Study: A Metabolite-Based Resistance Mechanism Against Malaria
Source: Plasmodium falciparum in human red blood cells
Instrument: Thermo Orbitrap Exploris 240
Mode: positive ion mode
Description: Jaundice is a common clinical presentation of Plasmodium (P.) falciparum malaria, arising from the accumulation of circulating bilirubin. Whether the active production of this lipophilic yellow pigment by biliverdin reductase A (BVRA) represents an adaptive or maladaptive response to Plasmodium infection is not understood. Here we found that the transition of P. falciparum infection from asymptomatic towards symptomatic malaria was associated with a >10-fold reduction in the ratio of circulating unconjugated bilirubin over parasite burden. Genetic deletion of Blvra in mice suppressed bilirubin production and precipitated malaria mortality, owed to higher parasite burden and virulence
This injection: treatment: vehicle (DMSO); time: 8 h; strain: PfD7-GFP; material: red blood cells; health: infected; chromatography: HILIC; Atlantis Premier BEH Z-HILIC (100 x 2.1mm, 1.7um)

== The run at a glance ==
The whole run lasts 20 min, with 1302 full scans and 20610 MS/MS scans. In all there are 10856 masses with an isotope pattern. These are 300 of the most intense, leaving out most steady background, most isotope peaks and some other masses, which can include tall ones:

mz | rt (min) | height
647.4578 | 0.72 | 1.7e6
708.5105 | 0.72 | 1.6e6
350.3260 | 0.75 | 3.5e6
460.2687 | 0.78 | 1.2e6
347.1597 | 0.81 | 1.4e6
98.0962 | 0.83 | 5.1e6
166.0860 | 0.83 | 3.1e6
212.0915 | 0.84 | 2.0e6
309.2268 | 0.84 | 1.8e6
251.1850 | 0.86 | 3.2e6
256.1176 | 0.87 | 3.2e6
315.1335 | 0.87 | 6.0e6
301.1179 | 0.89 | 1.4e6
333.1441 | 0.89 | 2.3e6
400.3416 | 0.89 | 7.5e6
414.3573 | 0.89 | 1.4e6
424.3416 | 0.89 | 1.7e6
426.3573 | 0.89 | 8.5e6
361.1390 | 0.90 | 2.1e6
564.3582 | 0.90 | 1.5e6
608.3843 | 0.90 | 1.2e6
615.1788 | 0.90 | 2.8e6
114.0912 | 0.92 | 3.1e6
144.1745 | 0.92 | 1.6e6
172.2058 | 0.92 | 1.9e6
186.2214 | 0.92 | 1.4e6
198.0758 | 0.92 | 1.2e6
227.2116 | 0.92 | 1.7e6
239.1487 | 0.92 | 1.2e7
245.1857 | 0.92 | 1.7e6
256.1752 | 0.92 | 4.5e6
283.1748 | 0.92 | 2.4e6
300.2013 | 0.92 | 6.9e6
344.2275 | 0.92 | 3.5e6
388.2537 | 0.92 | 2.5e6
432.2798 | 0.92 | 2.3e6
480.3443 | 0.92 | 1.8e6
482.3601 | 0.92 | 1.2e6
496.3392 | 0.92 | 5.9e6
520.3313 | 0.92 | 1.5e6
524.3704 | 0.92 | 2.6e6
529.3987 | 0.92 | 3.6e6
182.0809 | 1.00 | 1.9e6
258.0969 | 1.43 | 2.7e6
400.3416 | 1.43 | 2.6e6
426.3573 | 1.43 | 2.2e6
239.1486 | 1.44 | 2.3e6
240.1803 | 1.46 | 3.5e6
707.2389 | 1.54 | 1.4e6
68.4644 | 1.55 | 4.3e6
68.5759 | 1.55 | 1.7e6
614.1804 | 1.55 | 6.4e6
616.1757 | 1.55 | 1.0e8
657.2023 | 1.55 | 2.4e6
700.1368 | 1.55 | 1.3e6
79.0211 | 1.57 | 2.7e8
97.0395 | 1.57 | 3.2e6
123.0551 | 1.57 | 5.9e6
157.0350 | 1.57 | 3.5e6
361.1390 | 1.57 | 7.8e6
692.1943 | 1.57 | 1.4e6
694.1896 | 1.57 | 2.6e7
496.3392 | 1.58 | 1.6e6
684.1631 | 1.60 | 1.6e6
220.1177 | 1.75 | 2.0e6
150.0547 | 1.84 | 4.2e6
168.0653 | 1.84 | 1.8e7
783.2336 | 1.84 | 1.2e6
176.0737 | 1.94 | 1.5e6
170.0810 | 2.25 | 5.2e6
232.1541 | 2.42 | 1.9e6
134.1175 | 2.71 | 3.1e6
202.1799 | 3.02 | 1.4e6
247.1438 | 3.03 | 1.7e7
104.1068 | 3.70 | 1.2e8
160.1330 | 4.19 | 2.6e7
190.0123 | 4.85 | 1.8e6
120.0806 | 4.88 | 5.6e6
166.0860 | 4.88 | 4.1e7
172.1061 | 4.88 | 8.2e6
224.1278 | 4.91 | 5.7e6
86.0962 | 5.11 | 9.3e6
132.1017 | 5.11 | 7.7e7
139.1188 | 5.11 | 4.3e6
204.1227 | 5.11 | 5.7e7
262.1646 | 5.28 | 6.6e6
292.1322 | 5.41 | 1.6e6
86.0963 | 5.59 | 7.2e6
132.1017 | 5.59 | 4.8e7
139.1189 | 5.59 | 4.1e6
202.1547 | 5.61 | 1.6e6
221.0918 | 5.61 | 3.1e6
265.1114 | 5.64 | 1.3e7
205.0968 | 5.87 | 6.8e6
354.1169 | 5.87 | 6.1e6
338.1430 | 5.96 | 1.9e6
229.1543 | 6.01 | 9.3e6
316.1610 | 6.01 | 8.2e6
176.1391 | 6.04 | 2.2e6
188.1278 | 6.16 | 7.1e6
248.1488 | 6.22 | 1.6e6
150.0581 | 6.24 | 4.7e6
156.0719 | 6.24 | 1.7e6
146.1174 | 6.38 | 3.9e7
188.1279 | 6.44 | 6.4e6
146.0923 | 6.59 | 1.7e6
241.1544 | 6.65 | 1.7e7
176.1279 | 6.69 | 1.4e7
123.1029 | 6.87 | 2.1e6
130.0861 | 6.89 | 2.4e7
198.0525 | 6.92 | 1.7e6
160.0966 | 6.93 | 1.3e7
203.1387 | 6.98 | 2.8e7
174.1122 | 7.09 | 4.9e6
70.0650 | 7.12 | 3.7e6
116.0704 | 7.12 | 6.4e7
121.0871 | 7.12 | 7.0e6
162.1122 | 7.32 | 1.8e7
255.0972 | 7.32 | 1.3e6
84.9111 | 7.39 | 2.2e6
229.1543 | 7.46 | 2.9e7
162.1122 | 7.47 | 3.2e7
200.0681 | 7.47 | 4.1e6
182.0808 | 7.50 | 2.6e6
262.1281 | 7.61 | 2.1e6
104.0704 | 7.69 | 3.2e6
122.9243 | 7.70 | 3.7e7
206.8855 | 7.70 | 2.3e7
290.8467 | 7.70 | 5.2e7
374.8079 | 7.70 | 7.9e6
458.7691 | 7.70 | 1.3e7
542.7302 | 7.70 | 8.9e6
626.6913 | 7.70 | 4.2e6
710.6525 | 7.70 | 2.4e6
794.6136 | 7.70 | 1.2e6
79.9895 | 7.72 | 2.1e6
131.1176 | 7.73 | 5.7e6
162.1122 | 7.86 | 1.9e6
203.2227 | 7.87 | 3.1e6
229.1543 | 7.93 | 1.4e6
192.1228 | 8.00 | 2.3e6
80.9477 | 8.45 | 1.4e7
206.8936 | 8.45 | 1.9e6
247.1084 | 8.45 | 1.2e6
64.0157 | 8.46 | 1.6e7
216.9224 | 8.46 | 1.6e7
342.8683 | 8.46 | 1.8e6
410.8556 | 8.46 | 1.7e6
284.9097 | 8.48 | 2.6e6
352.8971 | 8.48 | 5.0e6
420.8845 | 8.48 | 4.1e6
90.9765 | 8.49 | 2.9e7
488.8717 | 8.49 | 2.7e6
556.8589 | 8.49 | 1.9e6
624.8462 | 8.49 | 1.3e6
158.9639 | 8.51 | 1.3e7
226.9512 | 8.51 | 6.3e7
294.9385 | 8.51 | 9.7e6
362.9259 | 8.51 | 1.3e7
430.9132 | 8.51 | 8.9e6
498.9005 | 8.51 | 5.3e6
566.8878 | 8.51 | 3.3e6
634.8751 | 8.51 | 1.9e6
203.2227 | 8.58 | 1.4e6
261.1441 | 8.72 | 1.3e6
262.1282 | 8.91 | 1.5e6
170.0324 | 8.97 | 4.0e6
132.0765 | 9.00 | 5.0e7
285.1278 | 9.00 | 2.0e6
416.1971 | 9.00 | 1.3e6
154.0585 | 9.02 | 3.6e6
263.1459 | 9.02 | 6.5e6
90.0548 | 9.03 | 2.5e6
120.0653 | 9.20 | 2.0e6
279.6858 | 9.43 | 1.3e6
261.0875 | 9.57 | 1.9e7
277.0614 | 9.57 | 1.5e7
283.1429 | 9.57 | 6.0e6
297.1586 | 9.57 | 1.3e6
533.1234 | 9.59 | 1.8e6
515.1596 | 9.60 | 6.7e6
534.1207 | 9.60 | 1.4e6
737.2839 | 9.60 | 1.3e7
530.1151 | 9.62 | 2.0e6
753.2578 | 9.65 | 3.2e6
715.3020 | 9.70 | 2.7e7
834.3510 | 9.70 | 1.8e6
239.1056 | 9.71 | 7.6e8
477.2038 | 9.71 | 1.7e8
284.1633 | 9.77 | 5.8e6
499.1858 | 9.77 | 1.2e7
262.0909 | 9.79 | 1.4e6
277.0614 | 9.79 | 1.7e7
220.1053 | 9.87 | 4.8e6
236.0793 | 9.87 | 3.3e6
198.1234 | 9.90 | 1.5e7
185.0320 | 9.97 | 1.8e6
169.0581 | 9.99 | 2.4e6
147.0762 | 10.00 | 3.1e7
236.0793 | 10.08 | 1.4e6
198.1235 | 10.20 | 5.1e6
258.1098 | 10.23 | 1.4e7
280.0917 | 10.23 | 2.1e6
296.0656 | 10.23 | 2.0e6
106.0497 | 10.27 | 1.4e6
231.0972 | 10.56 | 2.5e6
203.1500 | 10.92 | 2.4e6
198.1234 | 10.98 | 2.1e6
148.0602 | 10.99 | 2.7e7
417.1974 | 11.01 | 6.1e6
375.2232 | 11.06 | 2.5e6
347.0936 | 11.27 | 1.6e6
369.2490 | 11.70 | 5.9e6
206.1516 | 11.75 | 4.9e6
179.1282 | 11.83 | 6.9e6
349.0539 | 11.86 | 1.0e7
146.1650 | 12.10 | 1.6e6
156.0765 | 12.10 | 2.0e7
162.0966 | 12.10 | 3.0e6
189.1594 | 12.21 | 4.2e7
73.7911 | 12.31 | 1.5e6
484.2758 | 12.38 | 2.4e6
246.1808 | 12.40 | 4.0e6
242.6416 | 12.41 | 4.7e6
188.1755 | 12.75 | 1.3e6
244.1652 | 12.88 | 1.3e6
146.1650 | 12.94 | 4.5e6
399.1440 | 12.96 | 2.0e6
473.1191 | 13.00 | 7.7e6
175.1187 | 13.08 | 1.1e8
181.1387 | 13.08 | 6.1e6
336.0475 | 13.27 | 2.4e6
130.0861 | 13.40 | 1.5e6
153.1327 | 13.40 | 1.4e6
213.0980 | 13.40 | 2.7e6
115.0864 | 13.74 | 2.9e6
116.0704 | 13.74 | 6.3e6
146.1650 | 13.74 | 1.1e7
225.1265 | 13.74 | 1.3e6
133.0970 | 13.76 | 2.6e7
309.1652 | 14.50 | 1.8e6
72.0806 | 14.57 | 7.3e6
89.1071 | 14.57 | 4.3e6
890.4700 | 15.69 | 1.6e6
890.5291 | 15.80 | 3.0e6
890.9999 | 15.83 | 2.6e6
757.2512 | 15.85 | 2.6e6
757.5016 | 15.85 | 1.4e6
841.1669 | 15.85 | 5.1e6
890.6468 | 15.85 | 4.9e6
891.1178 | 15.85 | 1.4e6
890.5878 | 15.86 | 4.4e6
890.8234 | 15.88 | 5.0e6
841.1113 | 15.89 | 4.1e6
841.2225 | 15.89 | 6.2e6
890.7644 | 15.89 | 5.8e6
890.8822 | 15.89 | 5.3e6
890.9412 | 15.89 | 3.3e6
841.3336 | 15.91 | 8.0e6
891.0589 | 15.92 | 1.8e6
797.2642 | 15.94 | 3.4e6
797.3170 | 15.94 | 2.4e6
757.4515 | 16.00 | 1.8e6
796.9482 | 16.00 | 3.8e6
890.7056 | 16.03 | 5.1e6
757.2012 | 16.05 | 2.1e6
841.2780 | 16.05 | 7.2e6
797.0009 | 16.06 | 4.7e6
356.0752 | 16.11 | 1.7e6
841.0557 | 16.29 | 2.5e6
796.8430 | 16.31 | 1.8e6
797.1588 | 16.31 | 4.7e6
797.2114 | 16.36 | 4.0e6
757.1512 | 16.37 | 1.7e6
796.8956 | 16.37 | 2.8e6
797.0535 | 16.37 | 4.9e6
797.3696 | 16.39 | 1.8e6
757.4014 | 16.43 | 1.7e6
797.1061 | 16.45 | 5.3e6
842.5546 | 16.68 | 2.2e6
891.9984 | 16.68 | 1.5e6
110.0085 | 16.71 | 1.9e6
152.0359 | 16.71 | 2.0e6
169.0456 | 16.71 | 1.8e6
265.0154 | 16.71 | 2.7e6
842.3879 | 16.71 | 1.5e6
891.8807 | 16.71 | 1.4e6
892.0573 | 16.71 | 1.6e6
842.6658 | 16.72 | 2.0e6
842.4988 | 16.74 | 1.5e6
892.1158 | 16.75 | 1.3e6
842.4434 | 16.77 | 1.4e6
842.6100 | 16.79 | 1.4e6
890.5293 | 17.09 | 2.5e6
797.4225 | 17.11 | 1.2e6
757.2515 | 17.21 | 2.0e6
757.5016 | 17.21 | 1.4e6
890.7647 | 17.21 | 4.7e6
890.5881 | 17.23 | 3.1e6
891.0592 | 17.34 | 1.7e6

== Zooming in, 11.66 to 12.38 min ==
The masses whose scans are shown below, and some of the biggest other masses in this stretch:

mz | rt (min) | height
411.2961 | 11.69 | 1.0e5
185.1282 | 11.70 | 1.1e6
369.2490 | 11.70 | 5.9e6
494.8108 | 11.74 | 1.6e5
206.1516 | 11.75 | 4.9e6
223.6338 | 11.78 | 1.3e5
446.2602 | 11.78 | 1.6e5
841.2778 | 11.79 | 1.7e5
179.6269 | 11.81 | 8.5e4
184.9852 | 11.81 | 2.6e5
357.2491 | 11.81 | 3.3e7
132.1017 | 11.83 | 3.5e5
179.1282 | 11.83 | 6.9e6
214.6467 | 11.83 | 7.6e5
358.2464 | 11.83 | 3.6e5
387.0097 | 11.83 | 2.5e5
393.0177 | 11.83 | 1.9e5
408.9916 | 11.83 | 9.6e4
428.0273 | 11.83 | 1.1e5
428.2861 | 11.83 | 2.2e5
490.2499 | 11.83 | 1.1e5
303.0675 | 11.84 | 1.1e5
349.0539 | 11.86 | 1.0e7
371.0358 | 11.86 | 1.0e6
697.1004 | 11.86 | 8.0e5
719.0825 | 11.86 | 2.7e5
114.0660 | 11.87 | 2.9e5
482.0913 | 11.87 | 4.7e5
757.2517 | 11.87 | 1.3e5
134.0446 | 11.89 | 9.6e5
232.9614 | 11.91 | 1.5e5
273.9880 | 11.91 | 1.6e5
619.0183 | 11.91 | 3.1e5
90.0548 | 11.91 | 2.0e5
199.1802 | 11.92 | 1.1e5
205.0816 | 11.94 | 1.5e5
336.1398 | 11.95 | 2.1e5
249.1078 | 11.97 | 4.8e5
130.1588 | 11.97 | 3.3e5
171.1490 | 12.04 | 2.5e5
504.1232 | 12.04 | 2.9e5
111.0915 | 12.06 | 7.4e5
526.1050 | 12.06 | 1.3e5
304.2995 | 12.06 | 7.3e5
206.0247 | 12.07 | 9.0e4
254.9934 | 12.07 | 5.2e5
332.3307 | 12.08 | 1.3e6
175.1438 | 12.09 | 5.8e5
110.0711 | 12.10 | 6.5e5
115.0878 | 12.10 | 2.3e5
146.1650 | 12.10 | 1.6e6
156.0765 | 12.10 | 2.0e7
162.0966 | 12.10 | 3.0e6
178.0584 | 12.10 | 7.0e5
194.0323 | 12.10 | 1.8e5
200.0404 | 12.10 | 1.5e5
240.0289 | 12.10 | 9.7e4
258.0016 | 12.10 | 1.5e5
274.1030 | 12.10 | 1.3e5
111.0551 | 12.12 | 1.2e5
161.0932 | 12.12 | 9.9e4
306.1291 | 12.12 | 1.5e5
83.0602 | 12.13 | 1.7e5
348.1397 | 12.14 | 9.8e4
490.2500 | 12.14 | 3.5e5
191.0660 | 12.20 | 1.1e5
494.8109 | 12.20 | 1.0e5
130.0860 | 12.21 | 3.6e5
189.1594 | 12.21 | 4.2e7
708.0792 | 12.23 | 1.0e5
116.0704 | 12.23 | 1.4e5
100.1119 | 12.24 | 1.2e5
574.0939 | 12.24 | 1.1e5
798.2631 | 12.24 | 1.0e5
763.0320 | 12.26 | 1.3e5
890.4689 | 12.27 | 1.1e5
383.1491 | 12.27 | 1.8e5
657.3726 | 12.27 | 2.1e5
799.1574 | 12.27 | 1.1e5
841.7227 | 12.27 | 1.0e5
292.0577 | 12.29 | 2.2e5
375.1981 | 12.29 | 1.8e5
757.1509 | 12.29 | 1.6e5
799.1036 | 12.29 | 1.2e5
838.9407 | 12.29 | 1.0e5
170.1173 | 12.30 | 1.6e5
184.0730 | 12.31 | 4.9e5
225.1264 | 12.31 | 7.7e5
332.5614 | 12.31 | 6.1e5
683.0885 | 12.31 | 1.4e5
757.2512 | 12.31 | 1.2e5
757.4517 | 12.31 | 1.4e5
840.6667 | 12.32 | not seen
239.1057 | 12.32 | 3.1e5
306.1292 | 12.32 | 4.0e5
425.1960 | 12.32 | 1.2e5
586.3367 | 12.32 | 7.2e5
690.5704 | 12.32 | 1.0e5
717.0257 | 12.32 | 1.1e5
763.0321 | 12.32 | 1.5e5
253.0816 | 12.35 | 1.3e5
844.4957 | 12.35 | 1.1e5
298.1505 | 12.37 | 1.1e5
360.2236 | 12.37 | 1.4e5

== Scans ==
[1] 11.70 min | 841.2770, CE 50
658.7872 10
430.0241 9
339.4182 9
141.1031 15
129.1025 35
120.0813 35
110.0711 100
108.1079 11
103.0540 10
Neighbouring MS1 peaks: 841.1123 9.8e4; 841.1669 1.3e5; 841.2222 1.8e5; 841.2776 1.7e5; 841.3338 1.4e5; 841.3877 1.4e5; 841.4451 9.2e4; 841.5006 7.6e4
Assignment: Low-mass fragments fit 129.1025 C6H13N2O+, 110.0711 C5H8N3+, 103.0540 C8H7+. No confident formula. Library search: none. The spectrum may be mixed.

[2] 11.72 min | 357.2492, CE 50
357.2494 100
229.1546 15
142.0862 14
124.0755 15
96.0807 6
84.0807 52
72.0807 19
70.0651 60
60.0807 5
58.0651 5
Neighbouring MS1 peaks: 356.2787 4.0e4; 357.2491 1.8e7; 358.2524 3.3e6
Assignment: Ion C17H33N4O4+, likely [M+H]+ of C17H32N4O4; structure open. The call may need more than this one scan.
Fragment ions: 58.0651 C3H8N+; 60.0807 C3H10N+; 70.0651 C4H8N+; 72.0807 C4H10N+; 84.0807 C5H10N+; 96.0807 C6H10N+; 124.0755 C7H10NO+; 142.0862 C7H12NO2+; 229.1546 C11H21N2O3+; 357.2494 C17H33N4O4+ precursor

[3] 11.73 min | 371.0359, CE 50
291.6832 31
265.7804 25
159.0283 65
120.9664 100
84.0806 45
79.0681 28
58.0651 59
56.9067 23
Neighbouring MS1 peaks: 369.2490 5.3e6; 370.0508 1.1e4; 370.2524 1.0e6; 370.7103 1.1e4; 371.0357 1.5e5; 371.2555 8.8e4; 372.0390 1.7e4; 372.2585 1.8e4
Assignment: Composition C10H13N4NaO8P+; not identified further. A better scan would help confirm this.

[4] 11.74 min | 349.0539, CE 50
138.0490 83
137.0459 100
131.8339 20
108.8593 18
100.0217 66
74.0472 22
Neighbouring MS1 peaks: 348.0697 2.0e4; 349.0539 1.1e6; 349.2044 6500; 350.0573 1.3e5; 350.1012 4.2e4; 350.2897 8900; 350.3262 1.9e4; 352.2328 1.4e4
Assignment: Elutes with scan 3, and the two masses fit one molecule, C10H13N4O8P, as [M+Na]+ there and [M+H]+ here. [M+H]+ of C10H13N4O8P; a weak lead is Inosine-5'-monophosphate, O=c1nc[nH]c2c1ncn2C1OC(COP(=O)(O)O)C(O)C1O or something close to it. Some main peaks are unassigned, so the spectrum may be mixed.

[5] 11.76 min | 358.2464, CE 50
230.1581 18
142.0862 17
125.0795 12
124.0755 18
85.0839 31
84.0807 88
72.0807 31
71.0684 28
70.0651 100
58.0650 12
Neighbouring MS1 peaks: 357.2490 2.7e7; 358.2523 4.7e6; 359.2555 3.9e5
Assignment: Low-mass fragments fit 142.0862 C7H12NO2+, 124.0755 C7H10NO+, 84.0807 C5H10N+, 72.0807 C4H10N+, 70.0651 C4H8N+, 58.0650 C3H8N+. No confident formula. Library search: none. The spectrum may be mixed.

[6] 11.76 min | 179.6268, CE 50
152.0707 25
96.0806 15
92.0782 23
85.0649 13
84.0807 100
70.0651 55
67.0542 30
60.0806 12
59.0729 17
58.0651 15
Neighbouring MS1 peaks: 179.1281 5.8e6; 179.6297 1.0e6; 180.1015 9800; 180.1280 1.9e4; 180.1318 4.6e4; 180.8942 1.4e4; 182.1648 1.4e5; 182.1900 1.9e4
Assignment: No confident formula. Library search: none. The spectrum may be mixed.

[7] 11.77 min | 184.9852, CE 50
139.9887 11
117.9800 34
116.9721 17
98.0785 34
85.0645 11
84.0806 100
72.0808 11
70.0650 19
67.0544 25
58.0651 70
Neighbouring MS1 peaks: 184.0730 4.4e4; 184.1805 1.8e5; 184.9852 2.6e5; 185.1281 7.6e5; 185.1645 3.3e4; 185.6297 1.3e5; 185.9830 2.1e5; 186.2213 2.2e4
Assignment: Reads as inorganic or metal-containing ion. A better scan would help confirm this. The spectrum may be mixed.

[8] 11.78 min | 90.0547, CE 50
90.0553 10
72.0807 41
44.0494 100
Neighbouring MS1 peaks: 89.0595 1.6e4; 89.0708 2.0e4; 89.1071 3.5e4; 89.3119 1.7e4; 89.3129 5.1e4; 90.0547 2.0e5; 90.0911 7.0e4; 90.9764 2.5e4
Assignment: [M+H]+ of C3H7NO2; best candidate, uncertain: Alanine, CC(N)C(=O)O.
Fragment ions: 44.0494 C2H6N+ (CH2O2 lost); 90.0553 C3H8NO2+ precursor
Possible structures for C3H7NO2 [M+H]+ (probability): 0.51 Alanine, CC(N)C(=O)O; 0.13 Sarcosine, CNCC(=O)O; 0.36 something else

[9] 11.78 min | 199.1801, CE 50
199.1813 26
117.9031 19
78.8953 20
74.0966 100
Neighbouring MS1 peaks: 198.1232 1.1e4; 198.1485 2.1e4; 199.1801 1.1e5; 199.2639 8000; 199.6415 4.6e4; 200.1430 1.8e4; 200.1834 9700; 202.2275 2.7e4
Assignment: Best ion formula, uncertain: C11H23N2O+.
Fragment ions: 74.0966 C4H12N+; 199.1813 C11H23N2O+ precursor
Possible structures for C11H22N2O [M+H]+ (probability): 0.14 1-butyl-3-cyclohexylurea, CCCCNC(=O)NC1CCCCC1; 0.86 something else

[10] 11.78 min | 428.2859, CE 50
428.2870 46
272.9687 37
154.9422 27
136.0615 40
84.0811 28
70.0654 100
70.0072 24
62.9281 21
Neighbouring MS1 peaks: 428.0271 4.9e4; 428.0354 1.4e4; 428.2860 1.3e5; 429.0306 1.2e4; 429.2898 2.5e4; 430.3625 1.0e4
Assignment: Low-mass fragments fit 136.0615 C5H6N5+, 84.0811 C5H10N+, 70.0654 C4H8N+. No confident formula. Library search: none.

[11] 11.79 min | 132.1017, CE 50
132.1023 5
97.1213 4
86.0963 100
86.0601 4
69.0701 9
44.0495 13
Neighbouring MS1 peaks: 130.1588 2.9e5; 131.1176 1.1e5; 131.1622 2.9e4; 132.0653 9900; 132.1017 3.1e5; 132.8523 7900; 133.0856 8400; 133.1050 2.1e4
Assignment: [M+H]+ of C6H13NO2; probably Leucine, CC(C)CC(N)C(=O)O or a near isomer.
Fragment ions: 44.0495 C2H6N+ (C4H8O2 lost); 69.0701 C5H9+ (CH5NO2 lost); 86.0601 C4H8NO+ (C2H6O lost); 86.0963 C5H12N+ (CH2O2 lost); 132.1023 C6H14NO2+ precursor

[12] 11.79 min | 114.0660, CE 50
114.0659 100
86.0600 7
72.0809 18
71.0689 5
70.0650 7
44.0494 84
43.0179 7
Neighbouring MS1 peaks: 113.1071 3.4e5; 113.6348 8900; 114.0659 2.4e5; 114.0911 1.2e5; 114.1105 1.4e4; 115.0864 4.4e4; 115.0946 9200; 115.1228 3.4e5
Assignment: [M+H]+ of C4H7N3O, probably Creatinine, CN1CC(=O)NC1=N.
Fragment ions: 43.0179 C2H3O+ (C2H5N3 lost); 44.0494 C2H6N+ (C2H2N2O lost); 114.0659 C4H8N3O+ precursor
Possible structures for C4H7N3O [M+H]+ (probability): 0.87 Creatinine, CN1CC(=O)NC1=N; 0.13 something else

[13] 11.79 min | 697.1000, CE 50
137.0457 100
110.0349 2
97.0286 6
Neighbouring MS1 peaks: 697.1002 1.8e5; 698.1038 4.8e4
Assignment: Appears at about the same time as scan 4, and the two masses fit one molecule, C10H13N4O8P, as [M+H]+ there and [2M+H]+ here. The ion is then C20H27N8O16P2+.
Fragment ions: 97.0286 C5H5O2+; 137.0457 C5H5N4O+

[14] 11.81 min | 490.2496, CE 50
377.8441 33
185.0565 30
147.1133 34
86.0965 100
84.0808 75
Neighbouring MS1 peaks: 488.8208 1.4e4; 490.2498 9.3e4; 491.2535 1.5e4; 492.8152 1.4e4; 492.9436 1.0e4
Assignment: Best ion formula, uncertain: C20H36N5O9+.
Fragment ions: 84.0808 C5H10N+; 86.0965 C5H12N+; 147.1133 C6H15N2O2+; 185.0565 C7H9N2O4+
Possible structures for C20H35N5O9 [M+H]+ (probability): 0.10 CCC(C)C(N)C(=O)NC(CC(=O)O)C(=O)NC(CC(=O)O)C(=O)NC(CCCCN)C(=O)O (in silico); 0.90 something else

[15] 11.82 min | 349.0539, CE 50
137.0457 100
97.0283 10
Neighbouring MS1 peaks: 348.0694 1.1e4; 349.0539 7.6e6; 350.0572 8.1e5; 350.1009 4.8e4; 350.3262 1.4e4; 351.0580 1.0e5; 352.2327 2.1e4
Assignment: Appears at about the same time as scan 3, and together they fit one molecule, C10H13N4O8P, as [M+Na]+ there and [M+H]+ here. [M+H]+ of C10H13N4O8P, probably Inosine-5'-monophosphate, O=c1nc[nH]c2c1ncn2C1OC(COP(=O)(O)O)C(O)C1O. Likely class: Purine nucleotides.
Fragment ions: 97.0283 C5H5O2+; 137.0457 C5H5N4O+ (piece *n1cnc2c(=O)nc[nH]c21)
Possible structures for C10H13N4O8P [M+H]+ (probability): 0.88 Inosine-5'-monophosphate, O=c1nc[nH]c2c1ncn2C1OC(COP(=O)(O)O)C(O)C1O; 0.12 something else

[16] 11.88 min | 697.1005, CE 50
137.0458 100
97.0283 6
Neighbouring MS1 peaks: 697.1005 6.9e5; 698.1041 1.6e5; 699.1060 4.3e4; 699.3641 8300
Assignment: Appears at about the same time as scan 15, and the two masses fit one molecule, C10H13N4O8P, as [M+H]+ there and [2M+H]+ here. The ion is then C20H27N8O16P2+.
Fragment ions: 97.0283 C5H5O2+; 137.0458 C5H5N4O+

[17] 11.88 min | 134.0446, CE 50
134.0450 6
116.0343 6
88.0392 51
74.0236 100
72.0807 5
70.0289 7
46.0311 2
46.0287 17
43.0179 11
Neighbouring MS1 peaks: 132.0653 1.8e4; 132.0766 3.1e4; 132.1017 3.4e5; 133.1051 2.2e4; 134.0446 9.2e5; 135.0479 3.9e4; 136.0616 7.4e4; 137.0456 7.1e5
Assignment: Neutral formula C4H7NO4 ([M+H]+); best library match Aspartic acid, SMILES OC(=O)CC(N)C(=O)O. Isomers are not excluded. Compound class: Organic acids and derivatives > Carboxylic acids and derivatives.
Fragment ions: 43.0179 C2H3O+ (C2H5NO3 lost); 46.0287 CH4NO+ (C3H4O3 lost); 70.0289 C3H4NO+ (CH2O2 + H2O lost); 74.0236 C2H4NO2+ (C2H4O2 lost); 88.0392 C3H6NO2+ (CH2O2 lost); 116.0343 C4H6NO3+ (H2O lost); 134.0450 C4H8NO4+ precursor

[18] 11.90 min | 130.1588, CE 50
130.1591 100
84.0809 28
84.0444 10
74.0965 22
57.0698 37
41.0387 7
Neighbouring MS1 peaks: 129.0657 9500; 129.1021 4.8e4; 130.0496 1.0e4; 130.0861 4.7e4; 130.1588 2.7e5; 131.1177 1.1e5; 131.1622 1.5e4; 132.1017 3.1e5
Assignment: Composition C8H20N+; not identified further.
Fragment ions: 41.0387 C3H5+; 57.0698 C4H9+ (C4H11N lost); 74.0965 C4H12N+ (C4H8 lost); 130.1591 C8H20N+ precursor

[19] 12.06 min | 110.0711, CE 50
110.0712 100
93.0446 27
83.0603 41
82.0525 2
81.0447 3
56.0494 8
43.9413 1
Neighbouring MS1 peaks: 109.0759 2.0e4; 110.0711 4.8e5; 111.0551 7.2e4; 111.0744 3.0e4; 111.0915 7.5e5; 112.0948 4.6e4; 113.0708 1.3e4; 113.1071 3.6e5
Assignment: Composition C5H8N3+; not identified further. May be an in-source fragment.
Fragment ions: 56.0494 C3H6N+ (C2H2N2 lost); 81.0447 C4H5N2+ (CH3N lost); 83.0603 C4H7N2+ (HCN lost); 93.0446 C5H5N2+ (NH3 lost); 110.0712 C5H8N3+ precursor

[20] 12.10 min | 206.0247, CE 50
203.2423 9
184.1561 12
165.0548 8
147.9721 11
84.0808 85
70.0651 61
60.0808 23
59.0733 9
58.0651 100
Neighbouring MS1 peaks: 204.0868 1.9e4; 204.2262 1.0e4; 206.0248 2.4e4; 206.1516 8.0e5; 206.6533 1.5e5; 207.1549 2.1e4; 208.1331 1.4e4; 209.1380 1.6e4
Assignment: Low-mass fragments fit 70.0651 C4H8N+, 58.0651 C3H8N+. Formula candidates: C7H10Cl2N3+ 0.19. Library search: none. The spectrum may be mixed.

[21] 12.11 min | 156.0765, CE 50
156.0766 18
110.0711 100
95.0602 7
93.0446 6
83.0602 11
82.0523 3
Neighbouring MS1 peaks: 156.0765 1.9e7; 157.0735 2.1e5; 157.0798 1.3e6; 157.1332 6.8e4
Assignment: [M+H]+ of histidine (C6H9N3O2); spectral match. C(c1cnc[nH]1)C(N)C(=O)O. Compound class: Carboxylic acids and derivatives.
Fragment ions: 83.0602 C4H7N2+ (piece *Cc1cnc[nH]1); 93.0446 C5H5N2+ (CH5NO2 lost); 95.0602 C5H7N2+ (CH3NO2 lost); 110.0711 C5H8N3+ histidine immonium; 156.0766 C6H10N3O2+ precursor

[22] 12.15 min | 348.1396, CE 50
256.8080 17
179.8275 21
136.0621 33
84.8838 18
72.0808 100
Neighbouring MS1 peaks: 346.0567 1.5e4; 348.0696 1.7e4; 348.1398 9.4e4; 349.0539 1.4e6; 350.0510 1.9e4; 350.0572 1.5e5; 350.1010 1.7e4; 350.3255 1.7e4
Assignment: Low-mass fragments fit 136.0621 C5H6N5+, 72.0808 C4H10N+. No confident formula. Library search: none.

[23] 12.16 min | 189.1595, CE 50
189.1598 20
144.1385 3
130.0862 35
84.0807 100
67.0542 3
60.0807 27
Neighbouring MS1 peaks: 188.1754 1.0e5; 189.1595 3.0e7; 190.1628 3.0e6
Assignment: Putatively Nepsilon,nepsilon,nepsilon-trimethyllysine (C9H20N2O2, [M+H]+): C[N+](C)(C)CCCCC(N)C(=O)[O-].
Fragment ions: 60.0807 C3H10N+ protonated trimethylamine; 67.0542 C5H7+; 84.0807 C5H10N+; 130.0862 C6H12NO2+ (C3H9N lost); 144.1385 C8H18NO+ (CH3NO lost); 189.1598 C9H21N2O2+ precursor

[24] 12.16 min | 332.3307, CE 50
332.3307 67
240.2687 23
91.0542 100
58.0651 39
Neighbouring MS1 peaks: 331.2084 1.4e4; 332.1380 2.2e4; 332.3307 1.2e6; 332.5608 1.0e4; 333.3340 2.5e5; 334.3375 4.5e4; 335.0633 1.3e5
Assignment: [M]+ of C23H42N: Benzyl-dimethyl-tetradecylammonium, CCCCCCCCCCCCCC[N+](C)(C)Cc1ccccc1, or an isomer much like it. Likely class: Benzene and substituted derivatives.
Fragment ions: 58.0651 C3H8N+; 91.0542 C7H7+; 240.2687 C16H34N+ (C7H8 lost); 332.3307 C23H42N+ precursor

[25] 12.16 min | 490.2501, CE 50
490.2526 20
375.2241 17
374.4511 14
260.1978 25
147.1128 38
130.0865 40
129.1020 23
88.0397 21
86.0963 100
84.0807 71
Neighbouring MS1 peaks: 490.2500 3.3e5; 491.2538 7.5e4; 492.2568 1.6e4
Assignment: Ion C20H36N5O9+, likely [M+H]+ of C20H35N5O9; structure open. Likely class: Polypeptides.
Fragment ions: 84.0807 C5H10N+; 86.0963 C5H12N+; 88.0397 C3H6NO2+; 129.1020 C6H13N2O+; 130.0865 C6H12NO2+; 147.1128 C6H15N2O2+; 375.2241 C16H31N4O6+; 490.2526 C20H36N5O9+ precursor
Possible structures for C20H35N5O9 [M+H]+ (probability): 0.06 CC(C)CC(NC(=O)C(CC(=O)O)NC(=O)C(N)CC(=O)O)C(=O)NC(CCCCN)C(=O)O (in silico); 0.04 CCC(C)C(NC(=O)C(CC(=O)O)NC(=O)C(N)CC(=O)O)C(=O)NC(CCCCN)C(=O)O (in silico); 0.90 something else

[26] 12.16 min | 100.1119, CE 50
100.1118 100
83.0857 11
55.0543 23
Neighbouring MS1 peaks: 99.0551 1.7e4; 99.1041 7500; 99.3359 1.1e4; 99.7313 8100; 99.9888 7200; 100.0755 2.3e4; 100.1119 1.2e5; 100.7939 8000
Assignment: Composition C6H14N+; not identified further.
Fragment ions: 55.0543 C4H7+ (C2H7N lost); 83.0857 C6H11+ (NH3 lost); 100.1118 C6H14N+ precursor

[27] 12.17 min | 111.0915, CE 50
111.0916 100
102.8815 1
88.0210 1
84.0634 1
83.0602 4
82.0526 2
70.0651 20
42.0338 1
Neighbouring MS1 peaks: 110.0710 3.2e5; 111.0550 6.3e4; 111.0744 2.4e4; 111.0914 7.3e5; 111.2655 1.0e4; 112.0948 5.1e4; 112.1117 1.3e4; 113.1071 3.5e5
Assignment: Composition C6H11N2+; not identified further.
Fragment ions: 42.0338 C2H4N+ (C4H7N lost); 70.0651 C4H8N+ (C2H3N lost); 83.0602 C4H7N2+ (C2H4 lost); 111.0916 C6H11N2+ precursor

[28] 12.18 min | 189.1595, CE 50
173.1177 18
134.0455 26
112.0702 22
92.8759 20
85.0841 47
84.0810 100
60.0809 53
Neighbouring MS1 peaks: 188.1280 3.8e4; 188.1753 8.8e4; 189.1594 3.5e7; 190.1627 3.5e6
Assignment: Composition C9H21N2O2+; not identified further.
Fragment ions: 60.0809 C3H10N+; 84.0810 C5H10N+

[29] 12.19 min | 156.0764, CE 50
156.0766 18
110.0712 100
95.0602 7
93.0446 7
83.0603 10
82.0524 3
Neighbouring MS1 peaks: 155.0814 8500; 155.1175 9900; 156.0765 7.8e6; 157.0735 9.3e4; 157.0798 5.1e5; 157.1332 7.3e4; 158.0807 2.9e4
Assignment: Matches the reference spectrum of histidine. Formula C6H9N3O2, ion [M+H]+, structure NC(Cc1cnc[nH]1)C(=O)O. (Organic acids and derivatives > Carboxylic acids and derivatives).
Fragment ions: 83.0603 C4H7N2+ (piece *Cc1cnc[nH]1); 93.0446 C5H5N2+ (CH5NO2 lost); 95.0602 C5H7N2+ (CH3NO2 lost); 110.0712 C5H8N3+ histidine immonium; 156.0766 C6H10N3O2+ precursor

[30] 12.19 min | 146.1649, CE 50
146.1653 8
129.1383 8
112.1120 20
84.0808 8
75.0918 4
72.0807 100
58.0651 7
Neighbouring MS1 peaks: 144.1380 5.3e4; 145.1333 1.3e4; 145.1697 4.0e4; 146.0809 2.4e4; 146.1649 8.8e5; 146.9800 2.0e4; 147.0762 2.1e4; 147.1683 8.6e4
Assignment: [M+H]+, C7H19N3, NCCCCNCCCN, spermidine [level 2].
Fragment ions: 58.0651 C3H8N+ (C4H12N2 lost); 72.0807 C4H10N+ (piece *CCCCN); 75.0918 C3H11N2+ (C4H9N lost); 129.1383 C7H17N2+ (NH3 lost); 146.1653 C7H20N3+ precursor

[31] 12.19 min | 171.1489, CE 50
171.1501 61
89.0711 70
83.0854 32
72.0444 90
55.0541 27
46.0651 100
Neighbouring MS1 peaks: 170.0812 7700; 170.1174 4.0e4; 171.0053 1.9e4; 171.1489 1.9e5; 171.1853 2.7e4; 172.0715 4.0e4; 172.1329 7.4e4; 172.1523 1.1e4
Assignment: Composition C9H19N2O+; not identified further. Likely class: Organic carbonic acids and derivatives.
Fragment ions: 46.0651 C2H8N+; 55.0541 C4H7+; 72.0444 C3H6NO+ (C6H13N lost); 83.0854 C6H11+ (C3H8N2O lost); 89.0711 C3H9N2O+ (C6H10 lost); 171.1501 C9H19N2O+ precursor

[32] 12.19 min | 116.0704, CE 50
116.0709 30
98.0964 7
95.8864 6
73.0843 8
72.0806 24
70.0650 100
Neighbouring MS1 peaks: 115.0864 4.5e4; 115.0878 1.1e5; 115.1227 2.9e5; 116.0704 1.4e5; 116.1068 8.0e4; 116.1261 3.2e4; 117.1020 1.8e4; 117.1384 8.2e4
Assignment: C5H9NO2, seen as [M+H]+; assigned to Proline, O=C(O)C1CCCN1. Likely class: Carboxylic acids and derivatives.
Fragment ions: 70.0650 C4H8N+ pyrrolinium (proline/pyrrolidine immonium); 72.0806 C4H10N+ (CO2 lost); 116.0709 C5H10NO2+ precursor
Possible structures for C5H9NO2 [M+H]+ (probability): 0.95 Proline, O=C(O)C1CCCN1; 0.05 something else

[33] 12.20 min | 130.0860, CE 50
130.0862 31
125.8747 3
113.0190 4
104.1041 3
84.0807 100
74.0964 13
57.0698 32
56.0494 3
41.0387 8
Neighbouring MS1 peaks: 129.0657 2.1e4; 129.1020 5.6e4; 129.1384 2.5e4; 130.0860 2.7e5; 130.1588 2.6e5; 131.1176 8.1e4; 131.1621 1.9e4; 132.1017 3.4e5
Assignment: Composition C6H12NO2+; not identified further. Likely class: Carboxylic acids and derivatives. May be an in-source fragment.
Fragment ions: 41.0387 C3H5+ (C3H7NO2 lost); 57.0698 C4H9+ (C2H3NO2 lost); 74.0964 C4H12N+ (C2O2 lost); 84.0807 C5H10N+ (CH2O2 lost); 130.0862 C6H12NO2+ precursor

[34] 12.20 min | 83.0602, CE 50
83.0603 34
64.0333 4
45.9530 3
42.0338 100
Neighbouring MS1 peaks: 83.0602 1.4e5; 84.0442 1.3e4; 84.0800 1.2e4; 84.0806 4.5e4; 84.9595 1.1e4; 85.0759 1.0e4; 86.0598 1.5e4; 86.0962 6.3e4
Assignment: Composition C4H7N2+; not identified further. May be an in-source fragment.
Fragment ions: 42.0338 C2H4N+ (C2H3N lost); 83.0603 C4H7N2+ precursor

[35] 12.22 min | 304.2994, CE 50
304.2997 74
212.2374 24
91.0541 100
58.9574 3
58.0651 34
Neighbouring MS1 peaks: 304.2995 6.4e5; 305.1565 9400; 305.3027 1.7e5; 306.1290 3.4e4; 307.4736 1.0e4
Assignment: [M]+ of C21H38N: Benzododecinium, CCCCCCCCCCCC[N+](C)(C)Cc1ccccc1, or an isomer much like it. Likely class: Benzene and substituted derivatives.
Fragment ions: 58.0651 C3H8N+; 91.0541 C7H7+; 212.2374 C14H30N+ (C7H8 lost); 304.2997 C21H38N+ precursor

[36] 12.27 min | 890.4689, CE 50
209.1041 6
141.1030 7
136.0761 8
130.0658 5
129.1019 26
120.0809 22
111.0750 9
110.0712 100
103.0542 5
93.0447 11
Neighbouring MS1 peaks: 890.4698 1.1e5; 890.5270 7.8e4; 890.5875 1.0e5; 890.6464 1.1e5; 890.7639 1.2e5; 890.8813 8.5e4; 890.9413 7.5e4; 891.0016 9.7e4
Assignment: Low-mass fragments fit 136.0761 C8H10NO+, 129.1019 C6H13N2O+, 120.0809 C8H10N+, 110.0712 C5H8N3+, 103.0542 C8H7+, 93.0447 C5H5N2+. No confident formula. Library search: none. The spectrum may be mixed.

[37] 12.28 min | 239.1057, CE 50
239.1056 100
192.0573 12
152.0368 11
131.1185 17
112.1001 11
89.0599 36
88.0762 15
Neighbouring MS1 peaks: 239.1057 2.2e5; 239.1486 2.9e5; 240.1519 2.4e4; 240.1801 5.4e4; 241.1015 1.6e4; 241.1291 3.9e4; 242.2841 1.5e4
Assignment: [M+H]+ of C8H18N2O4S: 4-(2-Hydroxyethyl)-1-piperazineethanesulfonic acid, O=S(=O)(O)CCN1CCN(CCO)CC1, or an isomer much like it.
Fragment ions: 88.0762 C4H10NO+; 89.0599 C4H9O2+; 131.1185 C6H15N2O+; 152.0368 C4H10NO3S+ (C4H9NO lost); 239.1056 C8H19N2O4S+ precursor
Possible structures for C8H18N2O4S [M+H]+ (probability): 0.46 4-(2-Hydroxyethyl)-1-piperazineethanesulfonic acid, O=S(=O)(O)CCN1CCN(CCO)CC1; 0.54 something else

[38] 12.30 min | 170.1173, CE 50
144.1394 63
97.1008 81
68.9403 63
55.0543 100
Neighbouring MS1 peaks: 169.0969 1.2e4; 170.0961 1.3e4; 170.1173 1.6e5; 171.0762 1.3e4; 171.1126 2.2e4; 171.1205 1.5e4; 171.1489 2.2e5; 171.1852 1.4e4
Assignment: Composition C9H16NO2+; not identified further.
Fragment ions: 55.0543 C4H7+; 97.1008 C7H13+ (C2H3NO2 lost)

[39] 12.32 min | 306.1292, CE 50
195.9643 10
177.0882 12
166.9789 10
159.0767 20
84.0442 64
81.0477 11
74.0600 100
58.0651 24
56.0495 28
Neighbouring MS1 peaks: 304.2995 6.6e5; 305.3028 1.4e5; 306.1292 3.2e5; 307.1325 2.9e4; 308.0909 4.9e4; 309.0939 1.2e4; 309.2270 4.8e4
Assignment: Ion C11H20N3O7+, likely [M+H]+ of C11H19N3O7; structure open.
Fragment ions: 56.0495 C3H6N+; 58.0651 C3H8N+; 74.0600 C3H8NO+; 84.0442 C4H6NO+; 159.0767 C6H11N2O3+

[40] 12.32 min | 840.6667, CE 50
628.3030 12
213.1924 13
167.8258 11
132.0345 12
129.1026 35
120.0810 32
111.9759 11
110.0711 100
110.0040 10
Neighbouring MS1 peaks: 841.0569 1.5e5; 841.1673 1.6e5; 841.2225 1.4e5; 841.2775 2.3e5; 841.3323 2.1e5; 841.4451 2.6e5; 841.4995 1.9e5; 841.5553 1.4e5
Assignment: Low-mass fragments fit 129.1026 C6H13N2O+, 120.0810 C8H10N+, 110.0711 C5H8N3+. No confident formula. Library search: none.

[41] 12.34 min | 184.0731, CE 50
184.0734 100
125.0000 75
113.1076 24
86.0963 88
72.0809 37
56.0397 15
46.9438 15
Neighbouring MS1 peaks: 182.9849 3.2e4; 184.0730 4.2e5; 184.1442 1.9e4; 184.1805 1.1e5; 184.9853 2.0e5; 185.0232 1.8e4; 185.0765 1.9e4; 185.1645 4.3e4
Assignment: C5H15NO4P, seen as [M]+; assigned to Phosphocholine, C[N+](C)(C)CCOP(=O)([O-])O.
Fragment ions: 72.0809 C4H10N+; 86.0963 C5H12N+ (H3PO4 lost); 125.0000 C2H6O4P+ (C3H9N lost); 184.0734 C5H15NO4P+ precursor
Possible structures for C5H14NO4P [M]+ (probability): 0.92 Phosphocholine, C[N+](C)(C)CCOP(=O)([O-])O; 0.08 something else

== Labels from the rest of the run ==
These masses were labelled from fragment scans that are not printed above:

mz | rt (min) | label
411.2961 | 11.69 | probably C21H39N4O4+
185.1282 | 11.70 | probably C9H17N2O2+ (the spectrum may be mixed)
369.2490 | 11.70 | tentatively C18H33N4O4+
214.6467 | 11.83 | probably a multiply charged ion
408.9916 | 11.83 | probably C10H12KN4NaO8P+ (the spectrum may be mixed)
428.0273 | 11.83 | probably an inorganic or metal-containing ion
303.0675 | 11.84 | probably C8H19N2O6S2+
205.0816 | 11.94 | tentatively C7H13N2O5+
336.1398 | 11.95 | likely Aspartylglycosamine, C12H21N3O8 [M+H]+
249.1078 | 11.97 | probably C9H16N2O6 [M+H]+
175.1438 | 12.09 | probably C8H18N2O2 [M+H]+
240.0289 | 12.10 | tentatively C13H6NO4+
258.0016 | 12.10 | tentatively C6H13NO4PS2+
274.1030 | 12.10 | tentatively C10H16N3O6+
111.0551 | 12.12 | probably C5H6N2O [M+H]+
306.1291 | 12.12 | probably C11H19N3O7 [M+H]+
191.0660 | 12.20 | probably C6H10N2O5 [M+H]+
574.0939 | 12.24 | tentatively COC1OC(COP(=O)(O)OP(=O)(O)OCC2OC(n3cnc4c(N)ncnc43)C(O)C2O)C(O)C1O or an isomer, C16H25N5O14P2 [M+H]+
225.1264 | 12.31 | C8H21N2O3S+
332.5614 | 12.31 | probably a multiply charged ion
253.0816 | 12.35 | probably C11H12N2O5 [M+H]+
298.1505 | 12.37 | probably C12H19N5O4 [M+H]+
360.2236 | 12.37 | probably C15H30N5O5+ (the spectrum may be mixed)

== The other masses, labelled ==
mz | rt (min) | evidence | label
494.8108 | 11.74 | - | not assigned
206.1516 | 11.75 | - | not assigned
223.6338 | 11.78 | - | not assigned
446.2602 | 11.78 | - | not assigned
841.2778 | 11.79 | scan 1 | not assigned
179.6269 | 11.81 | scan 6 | not assigned
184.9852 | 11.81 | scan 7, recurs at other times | probably an inorganic or metal-containing ion (perhaps background, or a peak's tail)
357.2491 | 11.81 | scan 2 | probably C17H32N4O4 [M+H]+
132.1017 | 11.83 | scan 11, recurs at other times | likely Leucine or an isomer, C6H13NO2 [M+H]+ (perhaps background, or a peak's tail)
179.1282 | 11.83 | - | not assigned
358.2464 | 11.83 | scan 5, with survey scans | probably an isotope peak of 357.2491
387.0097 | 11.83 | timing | probably [M+K]+ of the molecule that gives 349.0539 (likely Inosine-5'-monophosphate)
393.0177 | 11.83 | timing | probably [M+2Na-H]+ of the molecule that gives 349.0539 (likely Inosine-5'-monophosphate)
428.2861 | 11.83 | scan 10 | not assigned
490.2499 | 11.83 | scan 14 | tentatively C20H36N5O9+
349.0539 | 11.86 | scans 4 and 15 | likely Inosine-5'-monophosphate, C10H13N4O8P [M+H]+
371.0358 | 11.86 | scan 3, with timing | probably [M+Na]+ of the molecule that gives 349.0539 (likely Inosine-5'-monophosphate)
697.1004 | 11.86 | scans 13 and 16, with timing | probably [2M+H]+ of the molecule that gives 349.0539 (likely Inosine-5'-monophosphate)
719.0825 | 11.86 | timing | probably [2M+Na]+ of the molecule that gives 349.0539 (likely Inosine-5'-monophosphate)
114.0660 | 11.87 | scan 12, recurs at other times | likely Creatinine, C4H7N3O [M+H]+ (perhaps background, or a peak's tail)
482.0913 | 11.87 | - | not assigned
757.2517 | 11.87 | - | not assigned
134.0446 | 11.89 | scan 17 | putatively Aspartic acid, C4H7NO4 [M+H]+
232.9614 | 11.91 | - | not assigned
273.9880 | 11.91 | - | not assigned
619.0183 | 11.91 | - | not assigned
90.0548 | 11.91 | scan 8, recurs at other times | tentatively Alanine, C3H7NO2 [M+H]+ (perhaps background, or a peak's tail)
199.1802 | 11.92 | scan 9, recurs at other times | tentatively C11H23N2O+ (perhaps background, or a peak's tail)
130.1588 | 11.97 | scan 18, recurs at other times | C8H20N+ (perhaps background, or a peak's tail)
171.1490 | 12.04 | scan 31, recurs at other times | C9H19N2O+ (perhaps background, or a peak's tail)
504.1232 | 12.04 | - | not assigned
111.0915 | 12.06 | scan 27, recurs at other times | C6H11N2+ (perhaps background, or a peak's tail)
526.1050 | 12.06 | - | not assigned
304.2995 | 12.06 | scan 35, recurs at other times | Benzododecinium or an isomer, C21H38N [M]+, usually a lab contaminant (perhaps background, or a peak's tail)
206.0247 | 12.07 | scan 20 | not assigned
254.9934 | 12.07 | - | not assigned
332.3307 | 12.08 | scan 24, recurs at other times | Benzyl-dimethyl-tetradecylammonium or an isomer, C23H42N [M]+, usually a lab contaminant (perhaps background, or a peak's tail)
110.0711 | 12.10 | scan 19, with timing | C5H8N3+, probably an in-source fragment of the molecule that gives 156.0765 (putatively histidine)
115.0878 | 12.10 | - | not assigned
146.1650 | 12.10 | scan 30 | putatively spermidine, C7H19N3 [M+H]+
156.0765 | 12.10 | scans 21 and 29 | putatively histidine, C6H9N3O2 [M+H]+
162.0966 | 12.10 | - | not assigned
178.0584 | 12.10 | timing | probably [M+Na]+ of the molecule that gives 156.0765 (putatively histidine)
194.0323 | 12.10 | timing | probably [M+K]+ of the molecule that gives 156.0765 (putatively histidine)
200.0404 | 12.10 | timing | probably [M+2Na-H]+ of the molecule that gives 156.0765 (putatively histidine)
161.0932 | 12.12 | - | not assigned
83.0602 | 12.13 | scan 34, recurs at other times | C4H7N2+ (perhaps background, or a peak's tail)
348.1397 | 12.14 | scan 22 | not assigned
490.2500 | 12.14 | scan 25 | probably C20H35N5O9 [M+H]+
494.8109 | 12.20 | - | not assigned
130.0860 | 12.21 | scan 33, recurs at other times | C6H12NO2+ (perhaps background, or a peak's tail)
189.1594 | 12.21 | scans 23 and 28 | putatively Nepsilon,nepsilon,nepsilon-trimethyllysine, C9H20N2O2 [M+H]+
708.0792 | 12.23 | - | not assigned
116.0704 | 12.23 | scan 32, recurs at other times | Proline, C5H9NO2 [M+H]+ (perhaps background, or a peak's tail)
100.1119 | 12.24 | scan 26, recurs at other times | C6H14N+ (perhaps background, or a peak's tail)
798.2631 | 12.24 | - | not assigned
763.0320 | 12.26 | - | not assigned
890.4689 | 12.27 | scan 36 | not assigned
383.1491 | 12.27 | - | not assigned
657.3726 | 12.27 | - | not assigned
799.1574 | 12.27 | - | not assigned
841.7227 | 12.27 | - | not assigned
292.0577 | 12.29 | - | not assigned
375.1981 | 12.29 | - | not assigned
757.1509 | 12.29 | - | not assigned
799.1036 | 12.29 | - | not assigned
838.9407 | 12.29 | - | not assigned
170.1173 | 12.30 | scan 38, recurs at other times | C9H16NO2+ (perhaps background, or a peak's tail)
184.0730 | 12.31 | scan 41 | Phosphocholine, C5H15NO4P [M]+
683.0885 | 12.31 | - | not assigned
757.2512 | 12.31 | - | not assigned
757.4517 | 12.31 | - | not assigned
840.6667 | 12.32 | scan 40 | not assigned
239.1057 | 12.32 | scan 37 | 4-(2-Hydroxyethyl)-1-piperazineethanesulfonic acid or an isomer, C8H18N2O4S [M+H]+, usually a lab contaminant
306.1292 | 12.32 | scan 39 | probably C11H19N3O7 [M+H]+
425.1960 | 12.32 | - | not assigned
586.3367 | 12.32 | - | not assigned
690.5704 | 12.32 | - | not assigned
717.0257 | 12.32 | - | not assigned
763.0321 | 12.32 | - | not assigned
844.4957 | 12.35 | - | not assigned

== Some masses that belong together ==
- At 11.86 min, 6 masses probably come from one molecule, likely Inosine-5'-monophosphate (C10H13N4O8P): 349.0539 [M+H]+, 371.0358 [M+Na]+, 387.0097 [M+K]+, 393.0177 [M+2Na-H]+, 697.1004 [2M+H]+ and 719.0825 [2M+Na]+.
- At 12.10 min, 5 masses probably come from one molecule, putatively histidine (C6H9N3O2): 156.0765 [M+H]+, 178.0584 [M+Na]+, 194.0323 [M+K]+, 200.0404 [M+2Na-H]+ and 110.0711 fragment.